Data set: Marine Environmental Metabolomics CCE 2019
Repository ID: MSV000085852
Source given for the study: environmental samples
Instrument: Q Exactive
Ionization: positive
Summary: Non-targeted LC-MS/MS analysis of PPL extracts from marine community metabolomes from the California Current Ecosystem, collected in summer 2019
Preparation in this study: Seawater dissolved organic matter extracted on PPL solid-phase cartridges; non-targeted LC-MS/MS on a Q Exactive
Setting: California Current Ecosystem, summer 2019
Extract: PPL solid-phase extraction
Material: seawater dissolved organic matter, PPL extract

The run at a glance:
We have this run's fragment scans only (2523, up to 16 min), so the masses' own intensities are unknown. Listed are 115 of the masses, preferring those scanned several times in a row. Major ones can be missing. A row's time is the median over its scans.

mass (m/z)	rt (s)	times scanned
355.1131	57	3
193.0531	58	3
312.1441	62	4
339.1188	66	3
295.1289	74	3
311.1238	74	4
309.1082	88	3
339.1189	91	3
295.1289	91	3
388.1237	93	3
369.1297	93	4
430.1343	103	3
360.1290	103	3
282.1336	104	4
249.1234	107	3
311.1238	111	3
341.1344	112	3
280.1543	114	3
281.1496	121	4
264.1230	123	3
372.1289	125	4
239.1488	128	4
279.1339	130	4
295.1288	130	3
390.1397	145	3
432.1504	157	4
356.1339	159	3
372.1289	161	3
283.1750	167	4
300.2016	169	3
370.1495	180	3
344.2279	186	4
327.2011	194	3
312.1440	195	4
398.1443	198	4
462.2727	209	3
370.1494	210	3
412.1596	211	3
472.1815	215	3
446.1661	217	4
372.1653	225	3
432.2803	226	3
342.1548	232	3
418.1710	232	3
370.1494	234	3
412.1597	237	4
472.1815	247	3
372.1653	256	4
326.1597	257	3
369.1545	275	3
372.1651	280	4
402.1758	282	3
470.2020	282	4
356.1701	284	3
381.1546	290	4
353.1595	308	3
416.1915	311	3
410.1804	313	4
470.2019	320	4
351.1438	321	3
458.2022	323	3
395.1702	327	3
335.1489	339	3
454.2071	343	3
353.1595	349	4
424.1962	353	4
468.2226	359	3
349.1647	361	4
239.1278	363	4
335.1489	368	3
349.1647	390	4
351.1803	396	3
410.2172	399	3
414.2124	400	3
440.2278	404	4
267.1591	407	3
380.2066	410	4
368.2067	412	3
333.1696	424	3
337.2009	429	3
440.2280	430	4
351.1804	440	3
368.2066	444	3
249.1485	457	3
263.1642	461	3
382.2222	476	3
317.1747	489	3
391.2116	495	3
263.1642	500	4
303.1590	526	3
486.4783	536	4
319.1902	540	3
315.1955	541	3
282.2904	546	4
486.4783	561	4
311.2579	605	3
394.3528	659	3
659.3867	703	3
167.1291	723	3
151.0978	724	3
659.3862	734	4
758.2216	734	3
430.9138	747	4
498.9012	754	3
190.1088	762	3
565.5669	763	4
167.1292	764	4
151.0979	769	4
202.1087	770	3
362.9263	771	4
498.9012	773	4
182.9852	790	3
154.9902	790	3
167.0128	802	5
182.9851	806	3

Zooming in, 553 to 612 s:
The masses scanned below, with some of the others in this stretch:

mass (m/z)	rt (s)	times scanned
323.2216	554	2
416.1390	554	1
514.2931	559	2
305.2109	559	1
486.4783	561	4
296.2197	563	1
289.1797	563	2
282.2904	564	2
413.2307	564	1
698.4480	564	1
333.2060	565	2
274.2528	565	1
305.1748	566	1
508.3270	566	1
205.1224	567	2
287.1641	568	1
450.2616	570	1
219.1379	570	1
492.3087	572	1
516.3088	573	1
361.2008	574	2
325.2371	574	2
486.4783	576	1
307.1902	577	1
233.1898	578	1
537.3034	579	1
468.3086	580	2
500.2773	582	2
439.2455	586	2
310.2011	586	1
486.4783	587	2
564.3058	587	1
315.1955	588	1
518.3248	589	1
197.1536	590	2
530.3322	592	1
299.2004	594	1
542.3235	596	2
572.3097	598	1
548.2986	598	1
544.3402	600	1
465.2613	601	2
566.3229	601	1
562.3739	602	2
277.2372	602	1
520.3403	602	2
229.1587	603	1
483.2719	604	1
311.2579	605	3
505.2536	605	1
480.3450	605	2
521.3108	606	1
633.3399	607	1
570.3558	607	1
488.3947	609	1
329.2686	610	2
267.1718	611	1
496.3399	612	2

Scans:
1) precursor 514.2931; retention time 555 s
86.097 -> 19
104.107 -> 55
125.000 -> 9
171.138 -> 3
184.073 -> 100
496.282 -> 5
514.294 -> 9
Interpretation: Lipid: LPC 18:5 (C26H44NO7P, [M+H]+). The chain is known only by its carbons and double bonds.
Peaks:
- 514.294 = precursor
- 184.073 = C5H15NO4P+
- 125.000 = C2H6O4P+
- 104.107 = C5H14NO+
- 86.097 = C5H12N+

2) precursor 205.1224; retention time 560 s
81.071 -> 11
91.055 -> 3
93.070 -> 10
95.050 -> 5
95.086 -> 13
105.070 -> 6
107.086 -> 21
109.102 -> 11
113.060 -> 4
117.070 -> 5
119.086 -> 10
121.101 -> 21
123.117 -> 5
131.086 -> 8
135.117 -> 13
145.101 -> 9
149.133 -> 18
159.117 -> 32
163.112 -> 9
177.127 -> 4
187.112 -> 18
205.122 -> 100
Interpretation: Ion formula C13H17O2+; adduct and structure open.
Peaks:
- 205.122 = precursor
- 187.112 = C13H15O+
- 177.127 = C12H17O+
- 163.112 = C11H15O+
- 159.117 = C12H15+
- 149.133 = C11H17+
- 135.117 = C10H15+
- 131.086 = C10H11+
- 123.117 = C9H15+
- 119.086 = C9H11+
- 117.070 = C9H9+
- 113.060 = C6H9O2+
- 109.102 = C8H13+
- 107.086 = C8H11+
- 105.070 = C8H9+
- 95.086 = C7H11+
- 95.050 = C6H7O+
- 93.070 = C7H9+
- 91.055 = C7H7+
- 81.071 = C6H9+

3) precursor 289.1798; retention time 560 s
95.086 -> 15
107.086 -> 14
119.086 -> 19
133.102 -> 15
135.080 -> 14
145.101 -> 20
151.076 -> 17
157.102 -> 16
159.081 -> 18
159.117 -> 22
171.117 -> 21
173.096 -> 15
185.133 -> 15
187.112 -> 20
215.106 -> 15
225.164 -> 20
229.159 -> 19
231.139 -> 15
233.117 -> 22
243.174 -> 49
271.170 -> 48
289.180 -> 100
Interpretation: Ion formula C18H25O3+; adduct and structure open.
Peaks:
- 289.180 = precursor
- 271.170 = C18H23O2+
- 243.174 = C17H23O+
- 231.139 = C15H19O2+
- 229.159 = C16H21O+
- 225.164 = C17H21+
- 187.112 = C13H15O+
- 185.133 = C14H17+
- 173.096 = C12H13O+
- 171.117 = C13H15+
- 159.117 = C12H15+
- 159.081 = C11H11O+
- 157.102 = C12H13+
- 151.076 = C9H11O2+
- 135.080 = C9H11O+
- 119.086 = C9H11+
- 107.086 = C8H11+
- 95.086 = C7H11+

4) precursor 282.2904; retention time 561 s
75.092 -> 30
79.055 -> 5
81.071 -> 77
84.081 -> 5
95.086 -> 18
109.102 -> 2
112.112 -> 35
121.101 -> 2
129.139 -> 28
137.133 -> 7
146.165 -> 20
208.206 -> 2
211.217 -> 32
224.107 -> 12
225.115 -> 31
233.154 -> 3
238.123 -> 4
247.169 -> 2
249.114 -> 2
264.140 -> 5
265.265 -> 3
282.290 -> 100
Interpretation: Likely formula C17H35N3 ([M+H]+, ion C17H36N3+).
Peaks:
- 282.290 = precursor
- 265.265 = C17H33N2+
- 211.217 = C13H27N2+
- 146.165 = C7H20N3+
- 137.133 = C10H17+
- 129.139 = C7H17N2+
- 112.112 = C7H14N+
- 95.086 = C7H11+
- 84.081 = C5H10N+
- 81.071 = C6H9+
- 79.055 = C6H7+
- 75.092 = C3H11N2+

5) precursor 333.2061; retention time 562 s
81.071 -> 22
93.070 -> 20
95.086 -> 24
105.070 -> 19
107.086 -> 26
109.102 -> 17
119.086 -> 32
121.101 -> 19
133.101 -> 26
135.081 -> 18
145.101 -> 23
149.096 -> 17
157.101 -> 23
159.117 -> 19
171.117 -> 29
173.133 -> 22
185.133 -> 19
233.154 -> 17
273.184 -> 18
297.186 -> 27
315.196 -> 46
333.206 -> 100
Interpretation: Ion formula C20H29O4+; adduct and structure open.
Peaks:
- 333.206 = precursor
- 315.196 = C20H27O3+
- 297.186 = C20H25O2+
- 233.154 = C15H21O2+
- 185.133 = C14H17+
- 173.133 = C13H17+
- 171.117 = C13H15+
- 159.117 = C12H15+
- 157.101 = C12H13+
- 149.096 = C10H13O+
- 135.081 = C9H11O+
- 119.086 = C9H11+
- 109.102 = C8H13+
- 107.086 = C8H11+
- 105.070 = C8H9+
- 95.086 = C7H11+
- 93.070 = C7H9+
- 81.071 = C6H9+

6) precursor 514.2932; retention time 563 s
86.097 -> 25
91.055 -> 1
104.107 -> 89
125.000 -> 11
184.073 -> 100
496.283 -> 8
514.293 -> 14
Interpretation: LPC 18:5, C26H44NO7P, [M+H]+; lysophosphatidylcholine by its class-specific fragments. The chain is known only by its carbons and double bonds.
Peaks:
- 514.293 = precursor
- 496.283 = C26H43NO6P+
- 184.073 = C5H15NO4P+
- 125.000 = C2H6O4P+
- 104.107 = C5H14NO+
- 86.097 = C5H12N+

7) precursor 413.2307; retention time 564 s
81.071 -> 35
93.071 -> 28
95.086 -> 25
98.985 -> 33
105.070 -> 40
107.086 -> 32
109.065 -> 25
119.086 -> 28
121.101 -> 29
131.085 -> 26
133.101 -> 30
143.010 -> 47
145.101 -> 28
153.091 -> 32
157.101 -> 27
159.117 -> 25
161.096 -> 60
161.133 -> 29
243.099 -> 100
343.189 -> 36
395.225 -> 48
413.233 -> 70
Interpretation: Fragments with one fitting formula: 161.133 C12H17+, 159.117 C12H15+, 119.086 C9H11+, 109.065 C7H9O+, 107.086 C8H11+, 105.070 C8H9+, 95.086 C7H11+, 93.071 C7H9+, 81.071 C6H9+.

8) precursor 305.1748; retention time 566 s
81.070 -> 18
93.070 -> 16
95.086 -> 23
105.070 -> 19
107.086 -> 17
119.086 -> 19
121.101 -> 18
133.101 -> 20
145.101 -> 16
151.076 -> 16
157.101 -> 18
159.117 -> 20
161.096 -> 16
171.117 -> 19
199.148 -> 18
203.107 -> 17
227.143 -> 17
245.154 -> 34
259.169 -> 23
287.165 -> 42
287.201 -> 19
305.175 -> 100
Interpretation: Ion formula C18H25O4+; adduct and structure open.
Peaks:
- 305.175 = precursor
- 287.165 = C18H23O3+
- 259.169 = C17H23O2+
- 245.154 = C16H21O2+
- 227.143 = C16H19O+
- 203.107 = C13H15O2+
- 199.148 = C15H19+
- 171.117 = C13H15+
- 161.096 = C11H13O+
- 159.117 = C12H15+
- 157.101 = C12H13+
- 151.076 = C9H11O2+
- 119.086 = C9H11+
- 107.086 = C8H11+
- 105.070 = C8H9+
- 95.086 = C7H11+
- 93.070 = C7H9+
- 81.070 = C6H9+

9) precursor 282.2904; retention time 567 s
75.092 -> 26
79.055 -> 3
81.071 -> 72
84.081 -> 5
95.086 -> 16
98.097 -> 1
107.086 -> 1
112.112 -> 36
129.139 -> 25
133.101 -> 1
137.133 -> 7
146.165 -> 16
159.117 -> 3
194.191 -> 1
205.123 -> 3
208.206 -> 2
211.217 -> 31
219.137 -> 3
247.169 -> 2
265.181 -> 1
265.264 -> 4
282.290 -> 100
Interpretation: Likely formula C17H35N3 ([M+H]+, ion C17H36N3+).
Peaks:
- 282.290 = precursor
- 211.217 = C13H27N2+
- 146.165 = C7H20N3+
- 137.133 = C10H17+
- 129.139 = C7H17N2+
- 112.112 = C7H14N+
- 95.086 = C7H11+
- 84.081 = C5H10N+
- 81.071 = C6H9+
- 79.055 = C6H7+
- 75.092 = C3H11N2+
Candidates for C17H35N3 [M+H]+, with the chance of each:
- CC(C)=CCCC(C)=CCNCCCNCCCCN (in silico), p=8%
- CC(C)=CCCC(C)=CCNCCCCNCCCN (in silico), p=6%
- not listed, p=86%

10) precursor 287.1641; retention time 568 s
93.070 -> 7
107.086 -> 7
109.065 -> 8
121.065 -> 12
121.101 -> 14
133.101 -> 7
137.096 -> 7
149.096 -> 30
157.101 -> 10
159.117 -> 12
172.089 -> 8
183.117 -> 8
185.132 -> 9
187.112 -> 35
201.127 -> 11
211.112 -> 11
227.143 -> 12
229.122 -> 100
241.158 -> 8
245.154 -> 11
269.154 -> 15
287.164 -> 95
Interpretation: Ion formula C18H23O3+; adduct and structure open.
Peaks:
- 287.164 = precursor
- 269.154 = C18H21O2+
- 245.154 = C16H21O2+
- 229.122 = C15H17O2+
- 227.143 = C16H19O+
- 211.112 = C15H15O+
- 201.127 = C14H17O+
- 187.112 = C13H15O+
- 185.132 = C14H17+
- 183.117 = C14H15+
- 159.117 = C12H15+
- 157.101 = C12H13+
- 149.096 = C10H13O+
- 137.096 = C9H13O+
- 121.065 = C8H9O+
- 109.065 = C7H9O+
- 107.086 = C8H11+
- 93.070 = C7H9+

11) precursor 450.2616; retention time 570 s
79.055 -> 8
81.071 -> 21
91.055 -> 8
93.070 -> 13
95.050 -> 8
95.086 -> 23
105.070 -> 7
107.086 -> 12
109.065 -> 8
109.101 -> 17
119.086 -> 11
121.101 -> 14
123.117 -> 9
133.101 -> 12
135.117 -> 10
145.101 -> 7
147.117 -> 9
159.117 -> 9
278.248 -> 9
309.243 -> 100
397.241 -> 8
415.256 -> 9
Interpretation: Level 3: LPE 16:2 | C21H40NO7P | [M+H]+.
Peaks:
- 309.243 = C19H33O3+
- 278.248 = C18H32NO+
- 159.117 = C12H15+
- 147.117 = C11H15+
- 135.117 = C10H15+
- 123.117 = C9H15+
- 119.086 = C9H11+
- 109.101 = C8H13+
- 109.065 = C7H9O+
- 107.086 = C8H11+
- 105.070 = C8H9+
- 95.086 = C7H11+
- 95.050 = C6H7O+
- 93.070 = C7H9+
- 91.055 = C7H7+
- 81.071 = C6H9+
- 79.055 = C6H7+

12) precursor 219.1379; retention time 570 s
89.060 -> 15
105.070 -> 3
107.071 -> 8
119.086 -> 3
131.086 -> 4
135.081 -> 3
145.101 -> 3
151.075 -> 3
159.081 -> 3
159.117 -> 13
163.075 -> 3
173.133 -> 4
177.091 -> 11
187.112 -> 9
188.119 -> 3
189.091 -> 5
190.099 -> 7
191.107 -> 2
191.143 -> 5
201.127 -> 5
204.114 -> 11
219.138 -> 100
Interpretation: Ion formula C14H19O2+; adduct and structure open.
Peaks:
- 219.138 = precursor
- 204.114 = C13H16O2+•
- 201.127 = C14H17O+
- 191.143 = C13H19O+
- 191.107 = C12H15O2+
- 190.099 = C12H14O2+•
- 189.091 = C12H13O2+
- 188.119 = C13H16O+•
- 187.112 = C13H15O+
- 177.091 = C11H13O2+
- 173.133 = C13H17+
- 163.075 = C10H11O2+
- 159.117 = C12H15+
- 159.081 = C11H11O+
- 151.075 = C9H11O2+
- 135.081 = C9H11O+
- 131.086 = C10H11+
- 119.086 = C9H11+
- 105.070 = C8H9+

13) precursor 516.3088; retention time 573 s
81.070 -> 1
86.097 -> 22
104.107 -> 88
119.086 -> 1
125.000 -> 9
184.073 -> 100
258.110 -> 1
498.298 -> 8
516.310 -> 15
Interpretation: [M+H]+ of LPC 18:4, C26H46NO7P (rule-based lipid annotation). Double-bond position and branching are not determined.
Peaks:
- 516.310 = precursor
- 498.298 = C26H45NO6P+
- 184.073 = C5H15NO4P+
- 125.000 = C2H6O4P+
- 104.107 = C5H14NO+
- 86.097 = C5H12N+

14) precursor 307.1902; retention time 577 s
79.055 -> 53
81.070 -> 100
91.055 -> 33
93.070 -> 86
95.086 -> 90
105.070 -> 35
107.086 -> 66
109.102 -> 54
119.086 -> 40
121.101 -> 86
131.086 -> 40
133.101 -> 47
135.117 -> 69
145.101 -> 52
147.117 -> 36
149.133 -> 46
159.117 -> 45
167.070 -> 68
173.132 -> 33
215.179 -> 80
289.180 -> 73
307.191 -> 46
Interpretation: Level 3: related to the [M+H]+ ion of 4-hydroxy-6-[2-(2-methyl-1,2,4a,5,6,7,8,8a-octahydronaphthalen-1-yl)ethyl]oxan-2-one, CC1C=CC2CCCCC2C1CCC1CC(O)CC(=O)O1, with +O -H2 (+13.9793 Da). So [M+H]+ of C18H26O4. The link is tentative.
Peaks:
- 307.191 = precursor
- 289.180 = C18H25O3+
- 215.179 = C16H23+
- 173.132 = C13H17+
- 167.070 = C9H11O3+
- 159.117 = C12H15+
- 149.133 = C11H17+
- 147.117 = C11H15+
- 135.117 = C10H15+
- 131.086 = C10H11+
- 119.086 = C9H11+
- 109.102 = C8H13+
- 107.086 = C8H11+
- 105.070 = C8H9+
- 95.086 = C7H11+
- 93.070 = C7H9+
- 91.055 = C7H7+
- 81.070 = C6H9+
- 79.055 = C6H7+

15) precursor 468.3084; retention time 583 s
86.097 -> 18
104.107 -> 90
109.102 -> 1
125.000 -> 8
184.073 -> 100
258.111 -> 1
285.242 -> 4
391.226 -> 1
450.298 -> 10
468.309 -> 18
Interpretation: Fragments are those of a lysophosphatidylcholine. Mass fits LPC 14:0, C22H46NO7P, as [M+H]+. The spectrum gives chain length, not branching or attachment site.
Peaks:
- 468.309 = precursor
- 184.073 = C5H15NO4P+
- 125.000 = C2H6O4P+
- 104.107 = C5H14NO+
- 86.097 = C5H12N+

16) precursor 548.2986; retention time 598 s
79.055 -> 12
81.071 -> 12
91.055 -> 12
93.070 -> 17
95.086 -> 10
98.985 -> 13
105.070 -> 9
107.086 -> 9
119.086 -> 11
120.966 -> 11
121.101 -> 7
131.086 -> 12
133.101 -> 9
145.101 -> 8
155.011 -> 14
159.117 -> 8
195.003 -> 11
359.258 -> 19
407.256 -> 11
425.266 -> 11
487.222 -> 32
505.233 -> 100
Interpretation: Tentative composition C26H47NO9P+. This spectrum alone may not be enough to confirm it.

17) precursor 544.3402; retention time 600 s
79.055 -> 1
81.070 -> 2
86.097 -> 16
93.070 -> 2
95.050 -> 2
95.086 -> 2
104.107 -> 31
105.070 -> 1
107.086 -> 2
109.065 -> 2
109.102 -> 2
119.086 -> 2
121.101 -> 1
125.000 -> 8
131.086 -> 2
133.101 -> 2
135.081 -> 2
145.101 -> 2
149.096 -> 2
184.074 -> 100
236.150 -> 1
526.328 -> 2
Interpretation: [M+H]+ of LPC 20:4, C28H50NO7P (rule-based lipid annotation).
Peaks:
- 184.074 = C5H15NO4P+
- 125.000 = C2H6O4P+
- 104.107 = C5H14NO+
- 86.097 = C5H12N+

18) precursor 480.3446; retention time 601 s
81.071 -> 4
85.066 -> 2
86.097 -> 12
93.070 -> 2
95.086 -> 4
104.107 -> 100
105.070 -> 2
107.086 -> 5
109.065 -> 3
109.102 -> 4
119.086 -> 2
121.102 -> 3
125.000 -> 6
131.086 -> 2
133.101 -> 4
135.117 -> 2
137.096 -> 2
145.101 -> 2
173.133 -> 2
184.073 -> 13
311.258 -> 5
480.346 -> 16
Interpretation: Probably LPC O-16:1, C24H50NO6P, as [M+H]+.
Peaks:
- 480.346 = precursor
- 311.258 = C19H35O3+
- 184.073 = C5H15NO4P+
- 125.000 = C2H6O4P+
- 107.086 = C8H11+
- 104.107 = C5H14NO+
- 86.097 = C5H12N+

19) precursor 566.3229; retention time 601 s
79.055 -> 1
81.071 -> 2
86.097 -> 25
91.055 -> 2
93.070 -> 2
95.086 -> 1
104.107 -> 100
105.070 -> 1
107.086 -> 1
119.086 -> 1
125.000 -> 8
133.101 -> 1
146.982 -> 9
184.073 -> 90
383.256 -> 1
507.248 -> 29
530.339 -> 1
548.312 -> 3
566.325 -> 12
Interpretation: Appears at about the same time as scan 17, and the two masses fit one molecule, C28H50NO7P, as [M+H]+ there and [M+Na]+ here. That would make the ion C28H50NNaO7P+.
Peaks:
- 566.325 = precursor
- 146.982 = C2H5NaO4P+
- 104.107 = C5H14NO+
- 86.097 = C5H12N+

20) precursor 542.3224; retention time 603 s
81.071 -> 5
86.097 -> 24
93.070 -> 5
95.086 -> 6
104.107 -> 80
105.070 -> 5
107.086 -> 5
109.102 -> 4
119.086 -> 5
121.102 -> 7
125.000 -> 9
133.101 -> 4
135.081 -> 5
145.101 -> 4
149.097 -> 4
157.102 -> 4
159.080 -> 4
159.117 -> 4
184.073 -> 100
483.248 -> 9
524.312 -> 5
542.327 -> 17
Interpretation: Likely formula C28H48NO7P ([M+H]+, ion C28H49NO7P+).
Peaks:
- 542.327 = precursor
- 184.073 = C5H15NO4P+
- 159.117 = C12H15+
- 159.080 = C11H11O+
- 135.081 = C9H11O+
- 125.000 = C2H6O4P+
- 119.086 = C9H11+
- 109.102 = C8H13+
- 107.086 = C8H11+
- 105.070 = C8H9+
- 104.107 = C5H14NO+
- 95.086 = C7H11+
- 93.070 = C7H9+
- 86.097 = C5H12N+
- 81.071 = C6H9+

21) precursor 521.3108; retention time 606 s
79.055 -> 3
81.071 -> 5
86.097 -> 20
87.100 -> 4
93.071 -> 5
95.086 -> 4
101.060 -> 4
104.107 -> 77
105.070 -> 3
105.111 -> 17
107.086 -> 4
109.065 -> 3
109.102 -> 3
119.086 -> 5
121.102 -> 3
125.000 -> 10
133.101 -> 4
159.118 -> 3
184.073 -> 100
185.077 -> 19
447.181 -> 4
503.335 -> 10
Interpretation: Fragments with one fitting formula: 119.086 C9H11+, 104.107 C5H14NO+, 93.071 C7H9+, 86.097 C5H12N+, 81.071 C6H9+. Commonly read as 104.107 (choline), though other structures fit.

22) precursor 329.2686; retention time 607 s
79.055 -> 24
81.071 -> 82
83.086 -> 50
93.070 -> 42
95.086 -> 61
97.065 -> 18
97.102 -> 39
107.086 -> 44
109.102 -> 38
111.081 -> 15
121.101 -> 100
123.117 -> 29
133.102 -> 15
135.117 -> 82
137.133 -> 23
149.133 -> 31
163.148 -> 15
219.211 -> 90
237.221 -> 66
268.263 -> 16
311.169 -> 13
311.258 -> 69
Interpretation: Ion formula C19H37O4+; adduct and structure open.
Peaks:
- 237.221 = C16H29O+
- 219.211 = C16H27+
- 163.148 = C12H19+
- 149.133 = C11H17+
- 137.133 = C10H17+
- 135.117 = C10H15+
- 123.117 = C9H15+
- 111.081 = C7H11O+
- 109.102 = C8H13+
- 107.086 = C8H11+
- 97.102 = C7H13+
- 97.065 = C6H9O+
- 95.086 = C7H11+
- 93.070 = C7H9+
- 83.086 = C6H11+
- 81.071 = C6H9+
- 79.055 = C6H7+

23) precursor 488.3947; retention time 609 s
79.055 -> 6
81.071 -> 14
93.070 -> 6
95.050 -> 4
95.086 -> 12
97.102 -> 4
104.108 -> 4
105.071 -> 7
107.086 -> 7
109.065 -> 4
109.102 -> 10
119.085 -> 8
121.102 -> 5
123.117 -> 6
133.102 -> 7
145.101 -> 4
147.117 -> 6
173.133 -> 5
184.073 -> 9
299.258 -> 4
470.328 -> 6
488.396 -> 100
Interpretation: Formula candidates: C27H54NO6+, score 0.82. If C27H54NO6+: fragment formulas: 173.133 C13H17+, 147.117 C11H15+, 123.117 C9H15+, 119.085 C9H11+, 109.102 C8H13+, 109.065 C7H9O+, 107.086 C8H11+, 105.071 C8H9+, 97.102 C7H13+, 95.086 C7H11+, 95.050 C6H7O+, 93.070 C7H9+, 81.071 C6H9+, 79.055 C6H7+.

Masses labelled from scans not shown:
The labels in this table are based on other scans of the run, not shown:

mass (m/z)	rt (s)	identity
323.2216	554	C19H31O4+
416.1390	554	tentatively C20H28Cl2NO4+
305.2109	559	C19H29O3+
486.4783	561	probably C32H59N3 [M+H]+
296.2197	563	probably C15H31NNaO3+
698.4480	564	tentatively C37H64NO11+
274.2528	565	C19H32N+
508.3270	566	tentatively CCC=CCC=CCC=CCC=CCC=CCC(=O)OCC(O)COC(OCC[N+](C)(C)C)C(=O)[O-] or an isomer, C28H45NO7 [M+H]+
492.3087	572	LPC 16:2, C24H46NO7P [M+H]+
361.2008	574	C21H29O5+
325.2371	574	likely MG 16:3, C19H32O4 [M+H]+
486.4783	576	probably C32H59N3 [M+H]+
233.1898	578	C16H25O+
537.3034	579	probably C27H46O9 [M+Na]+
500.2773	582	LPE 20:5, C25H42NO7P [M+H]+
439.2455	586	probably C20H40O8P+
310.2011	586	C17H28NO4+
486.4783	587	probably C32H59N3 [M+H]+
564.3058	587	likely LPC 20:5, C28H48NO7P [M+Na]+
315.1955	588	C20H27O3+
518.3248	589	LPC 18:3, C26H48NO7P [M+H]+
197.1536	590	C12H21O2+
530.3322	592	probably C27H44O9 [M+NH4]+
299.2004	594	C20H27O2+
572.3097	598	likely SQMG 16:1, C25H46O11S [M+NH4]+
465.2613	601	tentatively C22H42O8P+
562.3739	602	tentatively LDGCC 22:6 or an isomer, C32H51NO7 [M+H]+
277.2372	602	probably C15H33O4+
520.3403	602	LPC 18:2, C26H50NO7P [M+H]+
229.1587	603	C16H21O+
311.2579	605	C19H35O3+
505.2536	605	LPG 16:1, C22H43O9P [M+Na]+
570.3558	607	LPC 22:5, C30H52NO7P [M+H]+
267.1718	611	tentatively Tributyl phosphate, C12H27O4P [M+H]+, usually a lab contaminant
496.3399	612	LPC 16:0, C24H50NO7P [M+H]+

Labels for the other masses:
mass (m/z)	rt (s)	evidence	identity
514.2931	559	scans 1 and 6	LPC 18:5, C26H44NO7P [M+H]+
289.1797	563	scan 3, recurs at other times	C18H25O3+ (perhaps background, or a peak's tail)
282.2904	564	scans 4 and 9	probably C17H35N3 [M+H]+
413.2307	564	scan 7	no label
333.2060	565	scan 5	C20H29O4+
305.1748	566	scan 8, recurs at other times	C18H25O4+ (perhaps background, or a peak's tail)
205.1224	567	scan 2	C13H17O2+
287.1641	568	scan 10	C18H23O3+
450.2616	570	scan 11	LPE 16:2, C21H40NO7P [M+H]+
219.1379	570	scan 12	C14H19O2+
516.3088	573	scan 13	LPC 18:4, C26H46NO7P [M+H]+
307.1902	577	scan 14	probably C18H26O4 [M+H]+
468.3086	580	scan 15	LPC 14:0, C22H46NO7P [M+H]+
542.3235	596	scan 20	probably C28H48NO7P [M+H]+
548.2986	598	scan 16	tentatively C26H47NO9P+
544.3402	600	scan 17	LPC 20:4, C28H50NO7P [M+H]+
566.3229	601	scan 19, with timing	probably [M+Na]+ of the molecule that gives 544.3402 (LPC 20:4)
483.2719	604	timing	probably [M+H]+ of the molecule that gives 505.2536 (LPG 16:1)
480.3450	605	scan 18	likely LPC O-16:1, C24H50NO6P [M+H]+
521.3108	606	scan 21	no label
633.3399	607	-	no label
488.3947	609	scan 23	no label
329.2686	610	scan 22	C19H37O4+

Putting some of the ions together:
- At 600 s, 2 masses probably come from one molecule, LPC 20:4 (C28H50NO7P): 544.3402 [M+H]+ and 566.3229 [M+Na]+.
- At 605 s, 2 masses probably come from one molecule, LPG 16:1 (C22H43O9P): 505.2536 [M+Na]+ and 483.2719 [M+H]+.